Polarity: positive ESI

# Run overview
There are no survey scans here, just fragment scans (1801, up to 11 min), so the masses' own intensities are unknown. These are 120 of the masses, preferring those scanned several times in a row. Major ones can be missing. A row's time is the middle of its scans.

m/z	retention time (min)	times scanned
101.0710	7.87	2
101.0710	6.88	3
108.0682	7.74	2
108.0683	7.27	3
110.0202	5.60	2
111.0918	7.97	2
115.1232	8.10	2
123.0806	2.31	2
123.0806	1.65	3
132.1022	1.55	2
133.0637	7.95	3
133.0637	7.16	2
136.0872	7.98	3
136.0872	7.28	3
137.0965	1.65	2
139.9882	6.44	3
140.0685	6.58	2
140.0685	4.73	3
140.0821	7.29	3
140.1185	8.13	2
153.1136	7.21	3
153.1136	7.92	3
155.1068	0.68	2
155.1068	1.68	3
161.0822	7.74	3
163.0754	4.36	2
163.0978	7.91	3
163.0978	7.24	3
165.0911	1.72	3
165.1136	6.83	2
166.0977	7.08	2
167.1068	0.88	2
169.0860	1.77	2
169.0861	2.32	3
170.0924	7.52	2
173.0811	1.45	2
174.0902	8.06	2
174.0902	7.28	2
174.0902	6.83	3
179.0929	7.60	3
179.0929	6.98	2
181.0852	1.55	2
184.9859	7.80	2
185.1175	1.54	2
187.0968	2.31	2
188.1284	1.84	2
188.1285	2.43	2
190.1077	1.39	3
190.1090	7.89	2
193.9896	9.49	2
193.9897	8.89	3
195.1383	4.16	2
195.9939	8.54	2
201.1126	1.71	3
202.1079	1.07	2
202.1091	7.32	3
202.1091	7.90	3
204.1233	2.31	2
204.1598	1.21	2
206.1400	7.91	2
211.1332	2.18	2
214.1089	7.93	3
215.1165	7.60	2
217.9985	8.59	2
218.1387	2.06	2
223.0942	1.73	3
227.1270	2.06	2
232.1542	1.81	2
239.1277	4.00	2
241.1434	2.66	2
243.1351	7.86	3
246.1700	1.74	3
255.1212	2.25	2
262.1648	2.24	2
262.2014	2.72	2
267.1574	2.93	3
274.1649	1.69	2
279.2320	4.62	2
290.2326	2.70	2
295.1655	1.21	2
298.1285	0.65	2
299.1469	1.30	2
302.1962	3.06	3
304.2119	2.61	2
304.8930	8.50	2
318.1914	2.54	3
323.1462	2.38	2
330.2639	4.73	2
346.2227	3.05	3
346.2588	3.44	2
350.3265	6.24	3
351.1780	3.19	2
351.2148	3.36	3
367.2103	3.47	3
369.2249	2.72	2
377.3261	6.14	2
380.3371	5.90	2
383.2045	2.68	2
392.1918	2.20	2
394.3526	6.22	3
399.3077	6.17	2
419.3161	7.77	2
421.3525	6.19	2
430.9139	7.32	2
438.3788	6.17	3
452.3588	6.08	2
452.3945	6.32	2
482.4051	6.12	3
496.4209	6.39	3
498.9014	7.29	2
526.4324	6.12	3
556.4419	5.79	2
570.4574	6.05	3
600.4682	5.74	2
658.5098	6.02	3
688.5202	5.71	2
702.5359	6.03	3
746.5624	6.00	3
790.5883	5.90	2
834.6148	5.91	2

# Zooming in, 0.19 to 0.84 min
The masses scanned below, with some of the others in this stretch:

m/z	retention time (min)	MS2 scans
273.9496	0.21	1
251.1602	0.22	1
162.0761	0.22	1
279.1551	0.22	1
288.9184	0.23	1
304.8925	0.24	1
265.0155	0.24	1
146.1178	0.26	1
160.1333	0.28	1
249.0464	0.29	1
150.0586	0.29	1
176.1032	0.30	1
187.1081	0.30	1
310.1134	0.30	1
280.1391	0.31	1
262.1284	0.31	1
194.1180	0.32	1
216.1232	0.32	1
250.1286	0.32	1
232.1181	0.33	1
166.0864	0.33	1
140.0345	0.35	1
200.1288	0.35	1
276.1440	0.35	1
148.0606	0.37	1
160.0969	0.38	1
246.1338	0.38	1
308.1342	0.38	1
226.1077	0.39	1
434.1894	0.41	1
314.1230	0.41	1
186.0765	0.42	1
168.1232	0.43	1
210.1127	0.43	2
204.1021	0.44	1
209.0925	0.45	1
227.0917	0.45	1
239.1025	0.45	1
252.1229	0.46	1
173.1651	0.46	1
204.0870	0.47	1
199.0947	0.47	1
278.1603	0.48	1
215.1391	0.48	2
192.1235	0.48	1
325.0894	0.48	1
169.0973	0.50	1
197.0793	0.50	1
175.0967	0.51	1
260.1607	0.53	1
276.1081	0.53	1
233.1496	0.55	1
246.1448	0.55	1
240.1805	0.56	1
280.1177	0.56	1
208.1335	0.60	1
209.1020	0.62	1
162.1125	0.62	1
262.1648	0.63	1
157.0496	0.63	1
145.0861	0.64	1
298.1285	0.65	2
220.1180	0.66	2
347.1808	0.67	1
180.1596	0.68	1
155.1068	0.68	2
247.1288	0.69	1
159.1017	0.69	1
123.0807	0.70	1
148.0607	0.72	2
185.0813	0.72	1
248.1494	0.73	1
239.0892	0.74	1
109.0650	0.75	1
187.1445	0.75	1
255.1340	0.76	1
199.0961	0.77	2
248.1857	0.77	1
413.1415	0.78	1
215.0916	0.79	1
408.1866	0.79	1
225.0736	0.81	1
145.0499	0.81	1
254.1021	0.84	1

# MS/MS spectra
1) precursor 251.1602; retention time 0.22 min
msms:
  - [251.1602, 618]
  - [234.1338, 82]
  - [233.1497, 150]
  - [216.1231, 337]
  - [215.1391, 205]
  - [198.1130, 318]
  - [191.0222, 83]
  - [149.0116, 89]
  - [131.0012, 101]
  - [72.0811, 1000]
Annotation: C10H23N2O5+; most likely C10H22N2O5 as [M+H]+. No structure assigned. Confidence 0.97.
Chance of each structure for C10H22N2O5 [M+H]+: NCCCCNCC(=O)C(O)C(O)C(O)CO (in silico): 0.05 | NCCCCNC1C(O)OC(CO)C(O)C1O (in silico): 0.04 | NCCCCNCC1(O)OC(CO)C(O)C1O (in silico): 0.04 | NCCCCNC(C=O)C(O)C(O)C(O)CO (in silico): 0.03 | not listed: 0.84
Peak formulas, by exact mass: m/z 72.0811 C4H10N+ loss of C6H13NO5 | m/z 198.1130 C10H16NO3+ loss of 2 H2O + NH3 | m/z 215.1391 C10H19N2O3+ loss of 2 H2O | m/z 216.1231 C10H18NO4+ loss of H2O + NH3 | m/z 233.1497 C10H21N2O4+ loss of H2O | m/z 234.1338 C10H20NO5+ loss of NH3 | m/z 251.1602 precursor

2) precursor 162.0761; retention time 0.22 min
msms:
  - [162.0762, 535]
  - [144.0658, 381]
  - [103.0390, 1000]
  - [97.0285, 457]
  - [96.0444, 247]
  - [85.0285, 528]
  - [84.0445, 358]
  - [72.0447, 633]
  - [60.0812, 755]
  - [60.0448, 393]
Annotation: The ion is C6H12NO4+. Confidence 1.00.
Peak formulas, by exact mass: m/z 60.0448 C2H6NO+ loss of C4H6O3 | m/z 60.0812 C3H10N+ loss of C3H2O4 | m/z 72.0447 C3H6NO+ loss of C3H6O3 | m/z 84.0445 C4H6NO+ loss of C2H6O3 | m/z 85.0285 C4H5O2+ loss of C2H7NO2 | m/z 96.0444 C5H6NO+ | m/z 97.0285 C5H5O2+ | m/z 103.0390 C4H7O3+ loss of C2H5NO | m/z 144.0658 C6H10NO3+ loss of H2O | m/z 162.0762 precursor

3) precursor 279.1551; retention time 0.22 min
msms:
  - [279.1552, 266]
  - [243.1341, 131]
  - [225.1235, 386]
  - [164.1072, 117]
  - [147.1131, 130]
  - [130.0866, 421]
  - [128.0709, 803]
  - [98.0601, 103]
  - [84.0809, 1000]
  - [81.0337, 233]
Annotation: C11H23N2O6+; most likely C11H22N2O6 as [M+H]+. No structure assigned. Confidence 0.98.
Chance of each structure for C11H22N2O6 [M+H]+: NC(CCCCNCC(=O)C(O)C(O)CO)C(=O)O: 0.40 | NC(CCCCNCC1(O)OCC(O)C1O)C(=O)O: 0.23 | not listed: 0.37
Peak formulas, by exact mass: m/z 81.0337 C5H5O+ | m/z 84.0809 C5H10N+ loss of C6H13NO6 | m/z 98.0601 C5H8NO+ loss of C6H15NO5 | m/z 128.0709 C6H10NO2+ loss of C5H13NO4 | m/z 130.0866 C6H12NO2+ loss of C5H11NO4 | m/z 147.1131 C6H15N2O2+ loss of C5H8O4 | m/z 164.1072 C10H14NO+ | m/z 225.1235 C11H17N2O3+ loss of 3 H2O | m/z 243.1341 C11H19N2O4+ loss of 2 H2O | m/z 279.1552 precursor

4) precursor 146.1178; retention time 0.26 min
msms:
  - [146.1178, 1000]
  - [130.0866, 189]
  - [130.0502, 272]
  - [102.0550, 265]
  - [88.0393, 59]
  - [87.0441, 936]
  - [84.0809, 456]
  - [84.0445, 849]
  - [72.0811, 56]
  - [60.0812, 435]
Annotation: The ion is C7H16NO2+. Confidence 1.00.
Peak formulas, by exact mass: m/z 60.0812 C3H10N+ loss of C4H6O2 | m/z 72.0811 C4H10N+ loss of C3H6O2 | m/z 84.0445 C4H6NO+ | m/z 84.0809 C5H10N+ loss of C2H6O2 | m/z 87.0441 C4H7O2+ loss of C3H9N | m/z 88.0393 C3H6NO2+ loss of C4H10 | m/z 102.0550 C4H8NO2+ loss of C3H8 | m/z 130.0866 C6H12NO2+ loss of CH4 | m/z 146.1178 precursor

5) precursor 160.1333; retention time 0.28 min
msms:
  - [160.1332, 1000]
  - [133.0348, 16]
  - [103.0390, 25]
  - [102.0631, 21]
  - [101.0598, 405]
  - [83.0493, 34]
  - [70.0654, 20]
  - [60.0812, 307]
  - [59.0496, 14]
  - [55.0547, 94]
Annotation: The ion is C8H18NO2+. Confidence 1.00.
Peak formulas, by exact mass: m/z 55.0547 C4H7+ loss of C4H11NO2 | m/z 60.0812 C3H10N+ loss of C5H8O2 | m/z 70.0654 C4H8N+ loss of C4H10O2 | m/z 83.0493 C5H7O+ | m/z 101.0598 C5H9O2+ loss of C3H9N | m/z 160.1332 precursor

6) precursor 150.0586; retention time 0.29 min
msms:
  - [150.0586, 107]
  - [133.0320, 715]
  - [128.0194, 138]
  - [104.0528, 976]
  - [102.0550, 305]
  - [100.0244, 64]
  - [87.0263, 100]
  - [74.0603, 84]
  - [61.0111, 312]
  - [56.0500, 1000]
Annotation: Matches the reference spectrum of Methionine. Formula C5H11NO2S, ion [M+H]+, structure CSCCC(N)C(=O)O.
Peak formulas, by exact mass: m/z 56.0500 C3H6N+ loss of C2H6O2S | m/z 61.0111 C2H5S+ loss of C3H7NO2 | m/z 74.0603 C3H8NO+ loss of C2H4OS | m/z 87.0263 C4H7S+ loss of CH5NO2 | m/z 102.0550 C4H8NO2+ loss of CH4S | m/z 104.0528 C4H10NS+ loss of CH2O2 | m/z 133.0320 C5H9O2S+ loss of NH3 | m/z 150.0586 precursor

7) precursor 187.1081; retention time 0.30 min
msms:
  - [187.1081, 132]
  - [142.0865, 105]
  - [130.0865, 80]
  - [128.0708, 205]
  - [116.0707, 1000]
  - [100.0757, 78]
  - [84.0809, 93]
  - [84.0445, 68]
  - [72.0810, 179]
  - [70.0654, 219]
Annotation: C8H15N2O3+; most likely C8H14N2O3 as [M+H]+. No structure assigned. Confidence 0.98. Class: Carboxylic acids and derivatives.
Chance of each structure for C8H14N2O3 [M+H]+: Alanyl-proline, CC(N)C(=O)N1CCCC1C(=O)O: 0.47 | 1-[2-(methylamino)acetyl]pyrrolidine-2-carboxylic acid, CNCC(=O)N1CCCC1C(=O)O: 0.04 | not listed: 0.49
Peak formulas, by exact mass: m/z 70.0654 C4H8N+ loss of C4H7NO3 | m/z 72.0810 C4H10N+ loss of C4H5NO3 | m/z 84.0445 C4H6NO+ loss of C4H9NO2 | m/z 84.0809 C5H10N+ loss of C3H5NO3 | m/z 100.0757 C5H10NO+ loss of C3H5NO2 | m/z 116.0707 C5H10NO2+ loss of C3H5NO | m/z 128.0708 C6H10NO2+ loss of C2H5NO | m/z 130.0865 C6H12NO2+ loss of C2H3NO | m/z 142.0865 C7H12NO2+ loss of CH3NO | m/z 187.1081 precursor

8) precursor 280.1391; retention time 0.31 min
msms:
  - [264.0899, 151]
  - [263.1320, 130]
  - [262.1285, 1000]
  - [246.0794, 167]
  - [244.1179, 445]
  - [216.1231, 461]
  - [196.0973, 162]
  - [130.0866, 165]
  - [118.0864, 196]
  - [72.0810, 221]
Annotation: C11H22NO7+; most likely C11H21NO7 as [M+H]+. No structure assigned. Confidence 0.98.
Chance of each structure for C11H21NO7 [M+H]+: N-(1-Deoxy-1-fructosyl)valine, CC(C)C(NCC1(O)OC(CO)C(O)C1O)C(=O)O: 0.15 | CC(C)C(NCC(=O)C(O)C(O)C(O)CO)C(=O)O: 0.08 | N-(1-deoxy-fructopyranos-1-yl)-valine betaine, CC(C)C(NCC1(O)OCC(O)C(O)C1O)C(=O)O: 0.07 | not listed: 0.70
Peak formulas, by exact mass: m/z 72.0810 C4H10N+ | m/z 118.0864 C5H12NO2+ loss of C6H10O5 | m/z 130.0866 C6H12NO2+ loss of C5H10O5 | m/z 196.0973 C10H14NO3+ | m/z 216.1231 C10H18NO4+ loss of CH2O2 + H2O | m/z 244.1179 C11H18NO5+ loss of 2 H2O | m/z 262.1285 C11H20NO6+ loss of H2O

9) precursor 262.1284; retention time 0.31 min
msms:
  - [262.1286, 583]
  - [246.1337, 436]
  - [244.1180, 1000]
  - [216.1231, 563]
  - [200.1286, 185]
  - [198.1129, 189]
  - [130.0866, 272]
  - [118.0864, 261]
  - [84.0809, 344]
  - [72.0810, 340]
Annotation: Comes out with scan 8, and together they fit one molecule, C11H21NO7, as [M+H]+ there and [M+H-H2O]+ here. So this ion is probably C11H20NO6+.
Peak formulas, by exact mass: m/z 72.0810 C4H10N+ loss of C7H10O6 | m/z 84.0809 C5H10N+ loss of C6H10O6 | m/z 118.0864 C5H12NO2+ loss of C6H8O4 | m/z 130.0866 C6H12NO2+ loss of C5H8O4 | m/z 198.1129 C10H16NO3+ loss of CH2O2 + H2O | m/z 200.1286 C10H18NO3+ loss of CH2O3 | m/z 216.1231 C10H18NO4+ loss of CH2O2 | m/z 244.1180 C11H18NO5+ loss of H2O | m/z 262.1286 precursor

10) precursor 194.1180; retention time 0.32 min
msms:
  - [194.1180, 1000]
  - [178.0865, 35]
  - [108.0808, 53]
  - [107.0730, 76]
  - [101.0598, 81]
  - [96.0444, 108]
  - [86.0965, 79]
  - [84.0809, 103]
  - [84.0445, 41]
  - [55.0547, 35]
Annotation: The ion is C11H16NO2+. Confidence 0.93.
Peak formulas, by exact mass: m/z 55.0547 C4H7+ loss of C7H9NO2 | m/z 84.0445 C4H6NO+ loss of C7H10O | m/z 84.0809 C5H10N+ loss of C6H6O2 | m/z 86.0965 C5H12N+ loss of C6H4O2 | m/z 96.0444 C5H6NO+ loss of C6H10O | m/z 101.0598 C5H9O2+ loss of C6H7N | m/z 107.0730 C7H9N+• | m/z 108.0808 C7H10N+ loss of C4H6O2 | m/z 178.0865 C10H12NO2+ loss of CH4 | m/z 194.1180 precursor

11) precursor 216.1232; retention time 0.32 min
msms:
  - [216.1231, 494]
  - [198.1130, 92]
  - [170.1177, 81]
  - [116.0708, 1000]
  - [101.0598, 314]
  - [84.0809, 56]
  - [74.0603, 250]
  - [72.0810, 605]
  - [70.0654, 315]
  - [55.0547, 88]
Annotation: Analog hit: H-thr-pro-oh | CC(O)C(N)C(=O)N1CCCC1C(=O)O | [M+H]+ | delta -0.9952 | +CH -N. So [M+H]+ of C10H17NO4. Treat the relationship as a lead only.
Peak formulas, by exact mass: m/z 55.0547 C4H7+ loss of C6H11NO4 | m/z 70.0654 C4H8N+ loss of C6H10O4 | m/z 72.0810 C4H10N+ loss of C6H8O4 | m/z 74.0603 C3H8NO+ loss of C7H10O3 | m/z 84.0809 C5H10N+ loss of C5H8O4 | m/z 101.0598 C5H9O2+ loss of C5H9NO2 | m/z 116.0708 C5H10NO2+ loss of C5H8O2 | m/z 170.1177 C9H16NO2+ loss of CH2O2 | m/z 198.1130 C10H16NO3+ loss of H2O | m/z 216.1231 precursor

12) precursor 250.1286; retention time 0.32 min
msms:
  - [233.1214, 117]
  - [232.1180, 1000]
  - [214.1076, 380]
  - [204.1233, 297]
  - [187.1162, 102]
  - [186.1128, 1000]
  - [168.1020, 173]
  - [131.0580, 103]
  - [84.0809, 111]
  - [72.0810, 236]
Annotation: C10H20NO6+; most likely C10H19NO6 as [M+H]+. No structure assigned. Confidence 0.99. Class: Carboxylic acids and derivatives.
Chance of each structure for C10H19NO6 [M+H]+: CC(C)C(NCC1(O)OCC(O)C1O)C(=O)O (in silico): 0.14 | CC(C)C(NCC(=O)C(O)C(O)CO)C(=O)O: 0.13 | O=C(O)CCCCNCC1(O)OCC(O)C1O: 0.04 | not listed: 0.69
Peak formulas, by exact mass: m/z 72.0810 C4H10N+ loss of C6H10O6 | m/z 84.0809 C5H10N+ loss of C5H10O6 | m/z 168.1020 C9H14NO2+ | m/z 186.1128 C9H16NO3+ loss of CH2O2 + H2O | m/z 204.1233 C9H18NO4+ loss of CH2O2 | m/z 214.1076 C10H16NO4+ loss of 2 H2O | m/z 232.1180 C10H18NO5+ loss of H2O

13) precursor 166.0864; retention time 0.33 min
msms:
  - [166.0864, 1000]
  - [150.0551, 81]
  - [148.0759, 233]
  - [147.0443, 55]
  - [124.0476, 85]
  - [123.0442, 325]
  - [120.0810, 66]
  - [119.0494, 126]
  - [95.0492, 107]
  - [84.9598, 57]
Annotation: The ion is C9H12NO2+. Confidence 0.99.
Peak formulas, by exact mass: m/z 95.0492 C6H7O+ loss of C3H5NO | m/z 119.0494 C8H7O+ loss of CH5NO | m/z 120.0810 C8H10N+ loss of CH2O2 | m/z 123.0442 C7H7O2+ loss of C2H5N | m/z 148.0759 C9H10NO+ loss of H2O | m/z 150.0551 C8H8NO2+ loss of CH4 | m/z 166.0864 precursor

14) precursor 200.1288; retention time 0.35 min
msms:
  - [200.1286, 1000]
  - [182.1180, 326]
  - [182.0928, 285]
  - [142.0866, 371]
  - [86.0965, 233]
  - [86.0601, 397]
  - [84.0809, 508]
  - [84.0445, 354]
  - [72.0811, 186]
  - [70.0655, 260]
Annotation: The ion is C10H18NO3+. Confidence 0.98.
Peak formulas, by exact mass: m/z 70.0655 C4H8N+ loss of C6H10O3 | m/z 72.0811 C4H10N+ loss of C6H8O3 | m/z 84.0445 C4H6NO+ loss of C6H12O2 | m/z 84.0809 C5H10N+ loss of C5H8O3 | m/z 86.0601 C4H8NO+ loss of C6H10O2 | m/z 86.0965 C5H12N+ loss of C5H6O3 | m/z 142.0866 C7H12NO2+ loss of C3H6O | m/z 182.1180 C10H16NO2+ loss of H2O | m/z 200.1286 precursor

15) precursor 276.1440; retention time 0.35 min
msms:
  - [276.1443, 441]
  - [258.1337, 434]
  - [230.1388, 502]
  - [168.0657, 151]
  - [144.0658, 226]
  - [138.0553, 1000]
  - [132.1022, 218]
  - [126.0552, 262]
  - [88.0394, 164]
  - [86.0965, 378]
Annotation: The ion is C12H22NO6+. Confidence 1.00. Class: Carboxylic acids and derivatives.
Chance of each structure for C12H23NO7 [M+H-H2O]+: CC(C)CC(NC(C=O)C(O)C(O)C(O)CO)C(=O)O: 0.25 | CC(C)CC(NCC(=O)C(O)C(O)C(O)CO)C(=O)O: 0.06 | not listed: 0.69
Peak formulas, by exact mass: m/z 86.0965 C5H12N+ loss of C7H10O6 | m/z 88.0394 C3H6NO2+ loss of C9H16O4 | m/z 126.0552 C6H8NO2+ loss of C6H14O4 | m/z 132.1022 C6H14NO2+ loss of C6H8O4 | m/z 138.0553 C7H8NO2+ | m/z 144.0658 C6H10NO3+ loss of C6H12O3 | m/z 230.1388 C11H20NO4+ loss of CH2O2 | m/z 258.1337 C12H20NO5+ loss of H2O | m/z 276.1443 precursor

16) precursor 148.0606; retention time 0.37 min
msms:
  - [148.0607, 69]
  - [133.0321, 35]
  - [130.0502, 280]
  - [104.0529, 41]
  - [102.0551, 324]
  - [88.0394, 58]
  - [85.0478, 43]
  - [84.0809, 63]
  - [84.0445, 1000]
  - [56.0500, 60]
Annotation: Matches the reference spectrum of glutamic acid. Formula C5H9NO4, ion [M+H]+, structure NC(CCC(=O)O)C(=O)O.
Peak formulas, by exact mass: m/z 56.0500 C3H6N+ loss of C2H4O4 | m/z 84.0445 C4H6NO+ loss of CH2O2 + H2O | m/z 102.0551 C4H8NO2+ loss of CH2O2 | m/z 130.0502 C5H8NO3+ loss of H2O | m/z 148.0607 precursor

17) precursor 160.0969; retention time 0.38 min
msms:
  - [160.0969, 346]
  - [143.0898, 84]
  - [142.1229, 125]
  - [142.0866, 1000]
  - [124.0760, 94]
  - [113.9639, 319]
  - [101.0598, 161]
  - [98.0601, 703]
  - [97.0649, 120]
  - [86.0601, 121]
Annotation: C7H14NO3+; most likely C7H13NO3 as [M+H]+. No structure assigned. Confidence 0.98.
Chance of each structure for C7H13NO3 [M+H]+: 1-(2,3-dihydroxypropyl)pyrrolidin-2-one, O=C1CCCN1CC(O)CO (in silico): 0.19 | not listed: 0.81
Peak formulas, by exact mass: m/z 86.0601 C4H8NO+ loss of C3H6O2 | m/z 97.0649 C6H9O+ loss of CH5NO2 | m/z 98.0601 C5H8NO+ loss of C2H6O2 | m/z 101.0598 C5H9O2+ loss of C2H5NO | m/z 124.0760 C7H10NO+ loss of 2 H2O | m/z 142.0866 C7H12NO2+ loss of H2O | m/z 160.0969 precursor

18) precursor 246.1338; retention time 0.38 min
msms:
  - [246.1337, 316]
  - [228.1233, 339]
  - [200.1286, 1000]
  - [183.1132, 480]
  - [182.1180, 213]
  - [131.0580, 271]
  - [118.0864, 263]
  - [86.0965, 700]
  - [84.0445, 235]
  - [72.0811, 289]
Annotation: The ion is C11H20NO5+. Confidence 0.95. Class: Carboxylic acids and derivatives.
Peak formulas, by exact mass: m/z 72.0811 C4H10N+ loss of C7H10O5 | m/z 84.0445 C4H6NO+ loss of C7H14O4 | m/z 86.0965 C5H12N+ loss of C6H8O5 | m/z 118.0864 C5H12NO2+ loss of C6H8O3 | m/z 182.1180 C10H16NO2+ loss of CH2O2 + H2O | m/z 200.1286 C10H18NO3+ loss of CH2O2 | m/z 228.1233 C11H18NO4+ loss of H2O | m/z 246.1337 precursor

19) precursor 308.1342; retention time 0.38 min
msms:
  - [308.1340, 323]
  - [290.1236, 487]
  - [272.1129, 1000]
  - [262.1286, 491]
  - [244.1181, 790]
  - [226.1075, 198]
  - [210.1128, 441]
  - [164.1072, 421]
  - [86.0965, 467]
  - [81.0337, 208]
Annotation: C12H22NO8+; most likely C12H21NO8 as [M+H]+. No structure assigned. Confidence 0.99.
Chance of each structure for C12H21NO8 [M+H]+: CC(C)CC(NC(=O)C1OC(O)C(O)C(O)C1O)C(=O)O (in silico): 0.14 | CCC(C)C(NC(=O)C1OC(O)C(O)C(O)C1O)C(=O)O (in silico): 0.03 | not listed: 0.83
Peak formulas, by exact mass: m/z 81.0337 C5H5O+ | m/z 86.0965 C5H12N+ | m/z 164.1072 C10H14NO+ | m/z 210.1128 C11H16NO3+ | m/z 226.1075 C11H16NO4+ | m/z 244.1181 C11H18NO5+ loss of CH2O2 + H2O | m/z 262.1286 C11H20NO6+ loss of CH2O2 | m/z 272.1129 C12H18NO6+ loss of 2 H2O | m/z 290.1236 C12H20NO7+ loss of H2O | m/z 308.1340 precursor

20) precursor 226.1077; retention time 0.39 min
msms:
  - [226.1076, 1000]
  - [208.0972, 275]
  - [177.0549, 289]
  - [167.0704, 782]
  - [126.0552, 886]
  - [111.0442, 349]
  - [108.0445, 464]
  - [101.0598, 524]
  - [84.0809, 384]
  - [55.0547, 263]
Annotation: The ion is C11H16NO4+. Confidence 0.99.
Peak formulas, by exact mass: m/z 55.0547 C4H7+ loss of C7H9NO4 | m/z 84.0809 C5H10N+ loss of C6H6O4 | m/z 101.0598 C5H9O2+ loss of C6H7NO2 | m/z 108.0445 C6H6NO+ loss of C5H10O3 | m/z 111.0442 C6H7O2+ loss of C5H9NO2 | m/z 126.0552 C6H8NO2+ loss of C5H8O2 | m/z 167.0704 C9H11O3+ loss of C2H5NO | m/z 177.0549 C10H9O3+ | m/z 208.0972 C11H14NO3+ loss of H2O | m/z 226.1076 precursor

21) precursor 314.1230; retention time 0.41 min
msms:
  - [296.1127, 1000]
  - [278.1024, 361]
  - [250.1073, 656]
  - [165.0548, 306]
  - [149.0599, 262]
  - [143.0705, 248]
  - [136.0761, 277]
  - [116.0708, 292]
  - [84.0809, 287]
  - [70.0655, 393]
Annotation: C14H20NO7+; most likely C14H19NO7 as [M+H]+. No structure assigned. Confidence 0.93.
Chance of each structure for C14H19NO7 [M+H]+: O=C(O)C(Cc1ccc(O)cc1)NCC1(O)OCC(O)C1O (in silico): 0.17 | not listed: 0.83
Peak formulas, by exact mass: m/z 70.0655 C4H8N+ | m/z 84.0809 C5H10N+ | m/z 116.0708 C5H10NO2+ loss of C9H10O5 | m/z 136.0761 C8H10NO+ loss of C6H10O6 | m/z 143.0705 C7H11O3+ loss of C7H9NO4 | m/z 149.0599 C9H9O2+ loss of C5H11NO5 | m/z 165.0548 C9H9O3+ loss of C5H11NO4 | m/z 250.1073 C13H16NO4+ loss of CH2O2 + H2O | m/z 278.1024 C14H16NO5+ loss of 2 H2O | m/z 296.1127 C14H18NO6+ loss of H2O

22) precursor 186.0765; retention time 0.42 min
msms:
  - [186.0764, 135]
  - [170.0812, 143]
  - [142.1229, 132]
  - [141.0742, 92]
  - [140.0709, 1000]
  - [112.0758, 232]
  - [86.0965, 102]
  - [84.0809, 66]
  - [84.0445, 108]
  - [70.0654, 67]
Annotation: The ion is C8H12NO4+. Confidence 1.00.
Chance of each structure for C8H11NO4 [M+H]+: 1-(2-oxopropanoyl)pyrrolidine-2-carboxylic acid, CC(=O)C(=O)N1CCCC1C(=O)O: 0.23 | not listed: 0.77
Peak formulas, by exact mass: m/z 70.0654 C4H8N+ loss of C4H4O4 | m/z 84.0445 C4H6NO+ loss of C4H6O3 | m/z 84.0809 C5H10N+ loss of C3H2O4 | m/z 86.0965 C5H12N+ loss of C3O4 | m/z 112.0758 C6H10NO+ loss of C2H2O3 | m/z 140.0709 C7H10NO2+ loss of CH2O2 | m/z 186.0764 precursor

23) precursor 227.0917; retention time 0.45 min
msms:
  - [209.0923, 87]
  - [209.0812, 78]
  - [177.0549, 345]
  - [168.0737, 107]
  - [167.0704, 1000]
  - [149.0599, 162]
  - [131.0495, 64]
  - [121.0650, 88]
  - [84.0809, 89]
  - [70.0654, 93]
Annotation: C11H15O5+; most likely C11H14O5 as [M+H]+. No structure assigned. Confidence 0.95.
Peak formulas, by exact mass: m/z 121.0650 C8H9O+ loss of C3H6O4 | m/z 131.0495 C9H7O+ | m/z 149.0599 C9H9O2+ loss of C2H6O3 | m/z 167.0704 C9H11O3+ loss of C2H4O2 | m/z 177.0549 C10H9O3+ | m/z 209.0812 C11H13O4+ loss of H2O

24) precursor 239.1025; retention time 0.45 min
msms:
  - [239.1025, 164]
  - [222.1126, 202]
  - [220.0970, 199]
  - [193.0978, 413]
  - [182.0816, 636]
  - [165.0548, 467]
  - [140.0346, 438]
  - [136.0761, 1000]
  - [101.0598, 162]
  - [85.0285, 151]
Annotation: [M+H]+ of C11H14N2O4. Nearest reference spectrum Gly-Tyr, C(=O)(O)C(Cc1ccc(O)cc1)NC(=O)CN; the fit is partial, so an isomer is as likely.
Peak formulas, by exact mass: m/z 136.0761 C8H10NO+ loss of C3H5NO3 | m/z 140.0346 C6H6NO3+ loss of C5H9NO | m/z 165.0548 C9H9O3+ loss of C2H6N2O | m/z 182.0816 C9H12NO3+ loss of C2H3NO | m/z 193.0978 C10H13N2O2+ loss of CH2O2 | m/z 239.1025 precursor

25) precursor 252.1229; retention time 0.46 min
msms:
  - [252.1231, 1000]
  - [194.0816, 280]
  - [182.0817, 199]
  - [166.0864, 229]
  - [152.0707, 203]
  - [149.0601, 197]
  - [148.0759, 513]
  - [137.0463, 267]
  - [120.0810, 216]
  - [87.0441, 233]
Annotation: C13H18NO4+; most likely C13H17NO4 as [M+H]+. No structure assigned. Confidence 0.93. Class: Carboxylic acids and derivatives.
Peak formulas, by exact mass: m/z 87.0441 C4H7O2+ loss of C9H11NO2 | m/z 120.0810 C8H10N+ loss of C5H8O4 | m/z 148.0759 C9H10NO+ loss of C4H8O3 | m/z 149.0601 C9H9O2+ loss of C4H9NO2 | m/z 152.0707 C8H10NO2+ loss of C5H8O2 | m/z 166.0864 C9H12NO2+ loss of C4H6O2 | m/z 182.0817 C9H12NO3+ loss of C4H6O | m/z 194.0816 C10H12NO3+ loss of C3H6O | m/z 252.1231 precursor

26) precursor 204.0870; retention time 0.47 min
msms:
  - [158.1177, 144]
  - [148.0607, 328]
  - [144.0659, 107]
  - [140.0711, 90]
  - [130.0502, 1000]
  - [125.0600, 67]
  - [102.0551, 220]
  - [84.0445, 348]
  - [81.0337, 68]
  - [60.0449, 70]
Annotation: [M+H]+ of C8H13NO5; a weak lead is 2-(propanoylamino)pentanedioic acid, CCC(=O)NC(CCC(=O)O)C(=O)O or something close to it. Confidence 0.58.
Chance of each structure for C8H13NO5 [M+H]+: 2-(propanoylamino)pentanedioic acid, CCC(=O)NC(CCC(=O)O)C(=O)O: 0.41 | not listed: 0.59
Peak formulas, by exact mass: m/z 60.0449 C2H6NO+ loss of C6H8O4 | m/z 81.0337 C5H5O+ loss of C3H9NO4 | m/z 84.0445 C4H6NO+ loss of C4H8O4 | m/z 102.0551 C4H8NO2+ loss of C4H6O3 | m/z 125.0600 C7H9O2+ loss of CH5NO3 | m/z 130.0502 C5H8NO3+ loss of C3H6O2 | m/z 140.0711 C7H10NO2+ loss of CH2O2 + H2O | m/z 144.0659 C6H10NO3+ loss of C2H4O2 | m/z 148.0607 C5H10NO4+ loss of C3H4O

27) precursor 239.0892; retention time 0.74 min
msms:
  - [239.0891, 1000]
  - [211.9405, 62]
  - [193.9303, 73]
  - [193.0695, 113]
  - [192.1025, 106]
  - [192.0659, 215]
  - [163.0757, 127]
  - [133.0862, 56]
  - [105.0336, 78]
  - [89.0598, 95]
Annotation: Small ions: 133.0862 C6H13O3+, 89.0598 C4H9O2+. Formula: undetermined. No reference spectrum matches.

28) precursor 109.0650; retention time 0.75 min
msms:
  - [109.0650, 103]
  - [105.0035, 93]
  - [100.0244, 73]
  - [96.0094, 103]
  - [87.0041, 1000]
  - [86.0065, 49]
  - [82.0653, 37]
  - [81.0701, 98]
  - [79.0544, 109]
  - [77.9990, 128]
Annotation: The ion is C7H9O+. Another ion of the same compound would help confirm this. Much of the strong signal is not assigned to this ion.

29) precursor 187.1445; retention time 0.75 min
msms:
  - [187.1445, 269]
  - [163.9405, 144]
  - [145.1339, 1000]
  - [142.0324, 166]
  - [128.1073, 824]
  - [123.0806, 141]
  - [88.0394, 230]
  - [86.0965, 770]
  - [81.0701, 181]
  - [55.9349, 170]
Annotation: Likely N-(5-acetamidopentyl)acetamide, CC(=O)NCCCCCNC(C)=O (C9H18N2O2, [M+H]+). Confidence 0.73. Class: Carboxylic acids and derivatives.
Chance of each structure for C9H18N2O2 [M+H]+: N-(5-acetamidopentyl)acetamide, CC(=O)NCCCCCNC(C)=O: 0.73 | not listed: 0.27
Peak formulas, by exact mass: m/z 81.0701 C6H9+ loss of C3H10N2O2 | m/z 86.0965 C5H12N+ loss of C4H7NO2 | m/z 88.0394 C3H6NO2+ loss of C6H13N | m/z 123.0806 C8H11O+ | m/z 128.1073 C7H14NO+ (*CCCCCNC(C)=O) | m/z 145.1339 C7H17N2O+ loss of C2H2O | m/z 187.1445 precursor

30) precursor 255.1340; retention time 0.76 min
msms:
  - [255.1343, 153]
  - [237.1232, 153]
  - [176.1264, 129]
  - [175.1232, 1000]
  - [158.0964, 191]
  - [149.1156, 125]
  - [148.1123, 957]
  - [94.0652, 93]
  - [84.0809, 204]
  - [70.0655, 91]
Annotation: [M+H]+ of C12H18N2O4; best candidate, uncertain: pyrraline, NC(CCCCn1c(C=O)ccc1CO)C(=O)O. Confidence 0.53.
Chance of each structure for C12H18N2O4 [M+H]+: pyrraline, NC(CCCCn1c(C=O)ccc1CO)C(=O)O: 0.53 | not listed: 0.47
Peak formulas, by exact mass: m/z 70.0655 C4H8N+ loss of C8H11NO4 | m/z 84.0809 C5H10N+ loss of C7H9NO4 | m/z 94.0652 C6H8N+ loss of C6H11NO4 | m/z 148.1123 C10H14N+ loss of C2H5NO4 | m/z 158.0964 C11H12N+ | m/z 175.1232 C11H15N2+ loss of CH4O4 | m/z 237.1232 C12H17N2O3+ loss of H2O | m/z 255.1343 precursor

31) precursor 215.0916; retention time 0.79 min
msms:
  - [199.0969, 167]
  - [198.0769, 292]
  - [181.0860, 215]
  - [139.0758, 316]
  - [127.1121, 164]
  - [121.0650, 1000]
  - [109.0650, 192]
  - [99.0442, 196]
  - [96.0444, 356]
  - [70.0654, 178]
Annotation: Small ions: 139.0758 C8H11O2+, 127.1121 C8H15O+, 121.0650 C8H9O+, 109.0650 C7H9O+, 99.0442 C5H7O2+, 96.0444 C5H6NO+, 70.0654 C4H8N+. Formula: undetermined. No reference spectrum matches.

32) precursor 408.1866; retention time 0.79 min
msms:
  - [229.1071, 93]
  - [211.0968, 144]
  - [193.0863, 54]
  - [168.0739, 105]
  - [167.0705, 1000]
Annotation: [M+NH4]+ of C17H26O10; a weak lead is COc1cc(CC(O)CO)cc(OC)c1OC1OC(CO)C(O)C(O)C1O or something close to it. Confidence 0.53.
Peak formulas, by exact mass: m/z 167.0705 C9H11O3+ | m/z 193.0863 C11H13O3+ | m/z 211.0968 C11H15O4+ loss of C6H15NO6 | m/z 229.1071 C11H17O5+ loss of C6H13NO5

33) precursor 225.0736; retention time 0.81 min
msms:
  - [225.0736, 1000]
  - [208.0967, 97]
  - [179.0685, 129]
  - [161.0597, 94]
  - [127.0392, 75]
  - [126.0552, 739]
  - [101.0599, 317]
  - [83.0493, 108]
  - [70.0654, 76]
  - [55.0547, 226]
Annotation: Precursor loses CH2O2 to 179.0685. Small ions: 127.0392 C6H7O3+, 101.0599 C5H9O2+, 83.0493 C5H7O+, 70.0654 C4H8N+, 55.0547 C4H7+. Formula: undetermined. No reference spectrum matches.

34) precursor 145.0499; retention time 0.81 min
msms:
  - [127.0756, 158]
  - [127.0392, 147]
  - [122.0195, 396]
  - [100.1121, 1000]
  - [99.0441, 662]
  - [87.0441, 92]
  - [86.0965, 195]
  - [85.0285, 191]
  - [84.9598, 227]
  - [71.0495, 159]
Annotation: Precursor loses H2O to 127.0392, CH2O2 to 99.0441, C2H4O2 to 85.0285, C2H2O3 to 71.0495. Small ions: 127.0392 C6H7O3+, 99.0441 C5H7O2+, 87.0441 C4H7O2+, 85.0285 C4H5O2+, 71.0495 C4H7O+. Formula: undetermined. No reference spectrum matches.

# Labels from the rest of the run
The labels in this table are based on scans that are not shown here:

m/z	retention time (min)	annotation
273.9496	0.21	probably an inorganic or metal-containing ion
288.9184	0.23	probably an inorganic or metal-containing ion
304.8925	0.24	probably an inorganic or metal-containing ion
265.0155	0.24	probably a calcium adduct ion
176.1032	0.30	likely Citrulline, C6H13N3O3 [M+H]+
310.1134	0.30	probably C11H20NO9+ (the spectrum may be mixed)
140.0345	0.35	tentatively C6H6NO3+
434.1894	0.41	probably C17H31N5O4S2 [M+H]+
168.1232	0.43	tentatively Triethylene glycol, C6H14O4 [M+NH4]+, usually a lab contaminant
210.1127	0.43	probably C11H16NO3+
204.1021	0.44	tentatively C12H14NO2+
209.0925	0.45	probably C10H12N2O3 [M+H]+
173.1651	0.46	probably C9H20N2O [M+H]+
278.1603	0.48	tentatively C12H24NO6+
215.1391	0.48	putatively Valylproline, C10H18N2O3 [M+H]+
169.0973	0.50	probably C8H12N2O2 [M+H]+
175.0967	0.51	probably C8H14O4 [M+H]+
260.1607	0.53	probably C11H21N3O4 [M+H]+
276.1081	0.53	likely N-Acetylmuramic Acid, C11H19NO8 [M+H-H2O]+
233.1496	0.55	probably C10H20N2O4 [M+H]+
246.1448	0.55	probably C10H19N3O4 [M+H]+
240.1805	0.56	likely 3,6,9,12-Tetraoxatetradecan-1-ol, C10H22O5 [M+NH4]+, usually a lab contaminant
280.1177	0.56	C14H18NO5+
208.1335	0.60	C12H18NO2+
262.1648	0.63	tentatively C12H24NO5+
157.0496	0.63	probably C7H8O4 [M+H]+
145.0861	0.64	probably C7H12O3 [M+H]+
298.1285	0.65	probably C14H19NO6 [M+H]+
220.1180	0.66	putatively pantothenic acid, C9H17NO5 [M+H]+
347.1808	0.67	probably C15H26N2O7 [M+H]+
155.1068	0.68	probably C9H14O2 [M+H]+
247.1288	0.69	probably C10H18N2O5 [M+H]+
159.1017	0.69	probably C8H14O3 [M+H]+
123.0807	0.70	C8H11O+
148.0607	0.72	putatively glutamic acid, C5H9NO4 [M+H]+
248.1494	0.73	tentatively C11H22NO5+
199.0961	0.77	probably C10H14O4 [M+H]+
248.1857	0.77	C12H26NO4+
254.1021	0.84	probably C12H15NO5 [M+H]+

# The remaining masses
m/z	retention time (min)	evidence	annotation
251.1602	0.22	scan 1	probably C10H22N2O5 [M+H]+
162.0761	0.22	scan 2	C6H12NO4+
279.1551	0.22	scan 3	probably C11H22N2O6 [M+H]+
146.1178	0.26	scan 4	C7H16NO2+
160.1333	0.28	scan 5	C8H18NO2+
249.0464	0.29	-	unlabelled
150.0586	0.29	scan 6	putatively Methionine, C5H11NO2S [M+H]+
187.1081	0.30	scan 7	probably C8H14N2O3 [M+H]+
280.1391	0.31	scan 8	probably C11H21NO7 [M+H]+
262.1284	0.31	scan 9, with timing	probably [M+H-H2O]+ of the molecule that gives 280.1391 (C11H21NO7)
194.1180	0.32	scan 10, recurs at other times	C11H16NO2+ (perhaps background, or a peak's tail)
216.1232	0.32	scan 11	probably C10H17NO4 [M+H]+
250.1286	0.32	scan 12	probably C10H19NO6 [M+H]+
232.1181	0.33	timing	probably [M+H-H2O]+ of the molecule that gives 250.1286 (C10H19NO6)
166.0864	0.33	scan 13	C9H12NO2+
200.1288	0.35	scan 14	C10H18NO3+
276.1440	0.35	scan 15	C12H22NO6+
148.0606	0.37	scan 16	putatively glutamic acid, C5H9NO4 [M+H]+
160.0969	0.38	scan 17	probably C7H13NO3 [M+H]+
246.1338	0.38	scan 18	C11H20NO5+
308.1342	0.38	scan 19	probably C12H21NO8 [M+H]+
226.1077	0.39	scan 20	C11H16NO4+
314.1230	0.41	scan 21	probably C14H19NO7 [M+H]+
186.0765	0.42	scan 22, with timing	probably [M+H-H2O]+ of the molecule that gives 204.0870 (tentatively 2-(propanoylamino)pentanedioic acid or an isomer)
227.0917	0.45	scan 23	probably C11H14O5 [M+H]+
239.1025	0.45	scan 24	tentatively Gly-Tyr or an isomer, C11H14N2O4 [M+H]+
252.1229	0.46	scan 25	probably C13H17NO4 [M+H]+
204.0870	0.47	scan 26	tentatively 2-(propanoylamino)pentanedioic acid or an isomer, C8H13NO5 [M+H]+
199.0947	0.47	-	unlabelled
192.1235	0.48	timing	probably [M+NH4]+ of the molecule that gives 175.0967 (C8H14O4)
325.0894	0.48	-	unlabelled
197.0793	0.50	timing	probably [M+Na]+ of the molecule that gives 175.0967 (C8H14O4)
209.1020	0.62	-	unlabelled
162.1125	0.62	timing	probably [M+NH4]+ of the molecule that gives 145.0861 (C7H12O3)
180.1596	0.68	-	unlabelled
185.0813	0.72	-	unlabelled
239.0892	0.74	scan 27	unlabelled
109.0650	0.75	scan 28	probably C7H9O+ (the spectrum may be mixed)
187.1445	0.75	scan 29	likely N-(5-acetamidopentyl)acetamide, C9H18N2O2 [M+H]+
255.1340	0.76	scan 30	tentatively pyrraline, C12H18N2O4 [M+H]+
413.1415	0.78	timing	probably [M+Na]+ of the molecule that gives 408.1866 (tentatively COc1cc(CC(O)CO)cc(OC)c1OC1OC(CO)C(O)C(O)C1O or an isomer)
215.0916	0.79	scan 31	unlabelled
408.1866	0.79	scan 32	tentatively COc1cc(CC(O)CO)cc(OC)c1OC1OC(CO)C(O)C(O)C1O or an isomer, C17H26O10 [M+NH4]+
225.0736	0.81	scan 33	unlabelled
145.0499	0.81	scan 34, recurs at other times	unlabelled (perhaps background, or a peak's tail)

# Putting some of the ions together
- At 0.31 min, 2 masses probably come from one molecule, C11H21NO7: 280.1391 [M+H]+ and 262.1284 [M+H-H2O]+.
- At 0.32 min, 2 masses probably come from one molecule, C10H19NO6: 250.1286 [M+H]+ and 232.1181 [M+H-H2O]+.
- At 0.47 min, 2 masses probably come from one molecule, tentatively 2-(propanoylamino)pentanedioic acid or an isomer (C8H13NO5): 204.0870 [M+H]+ and 186.0765 [M+H-H2O]+.
- At 0.51 min, 3 masses probably come from one molecule, C8H14O4: 175.0967 [M+H]+, 197.0793 [M+Na]+ and 192.1235 [M+NH4]+.
- At 0.64 min, 2 masses probably come from one molecule, C7H12O3: 145.0861 [M+H]+ and 162.1125 [M+NH4]+.
- At 0.79 min, 2 masses probably come from one molecule, tentatively COc1cc(CC(O)CO)cc(OC)c1OC1OC(CO)C(O)C(O)C1O or an isomer (C17H26O10): 408.1866 [M+NH4]+ and 413.1415 [M+Na]+.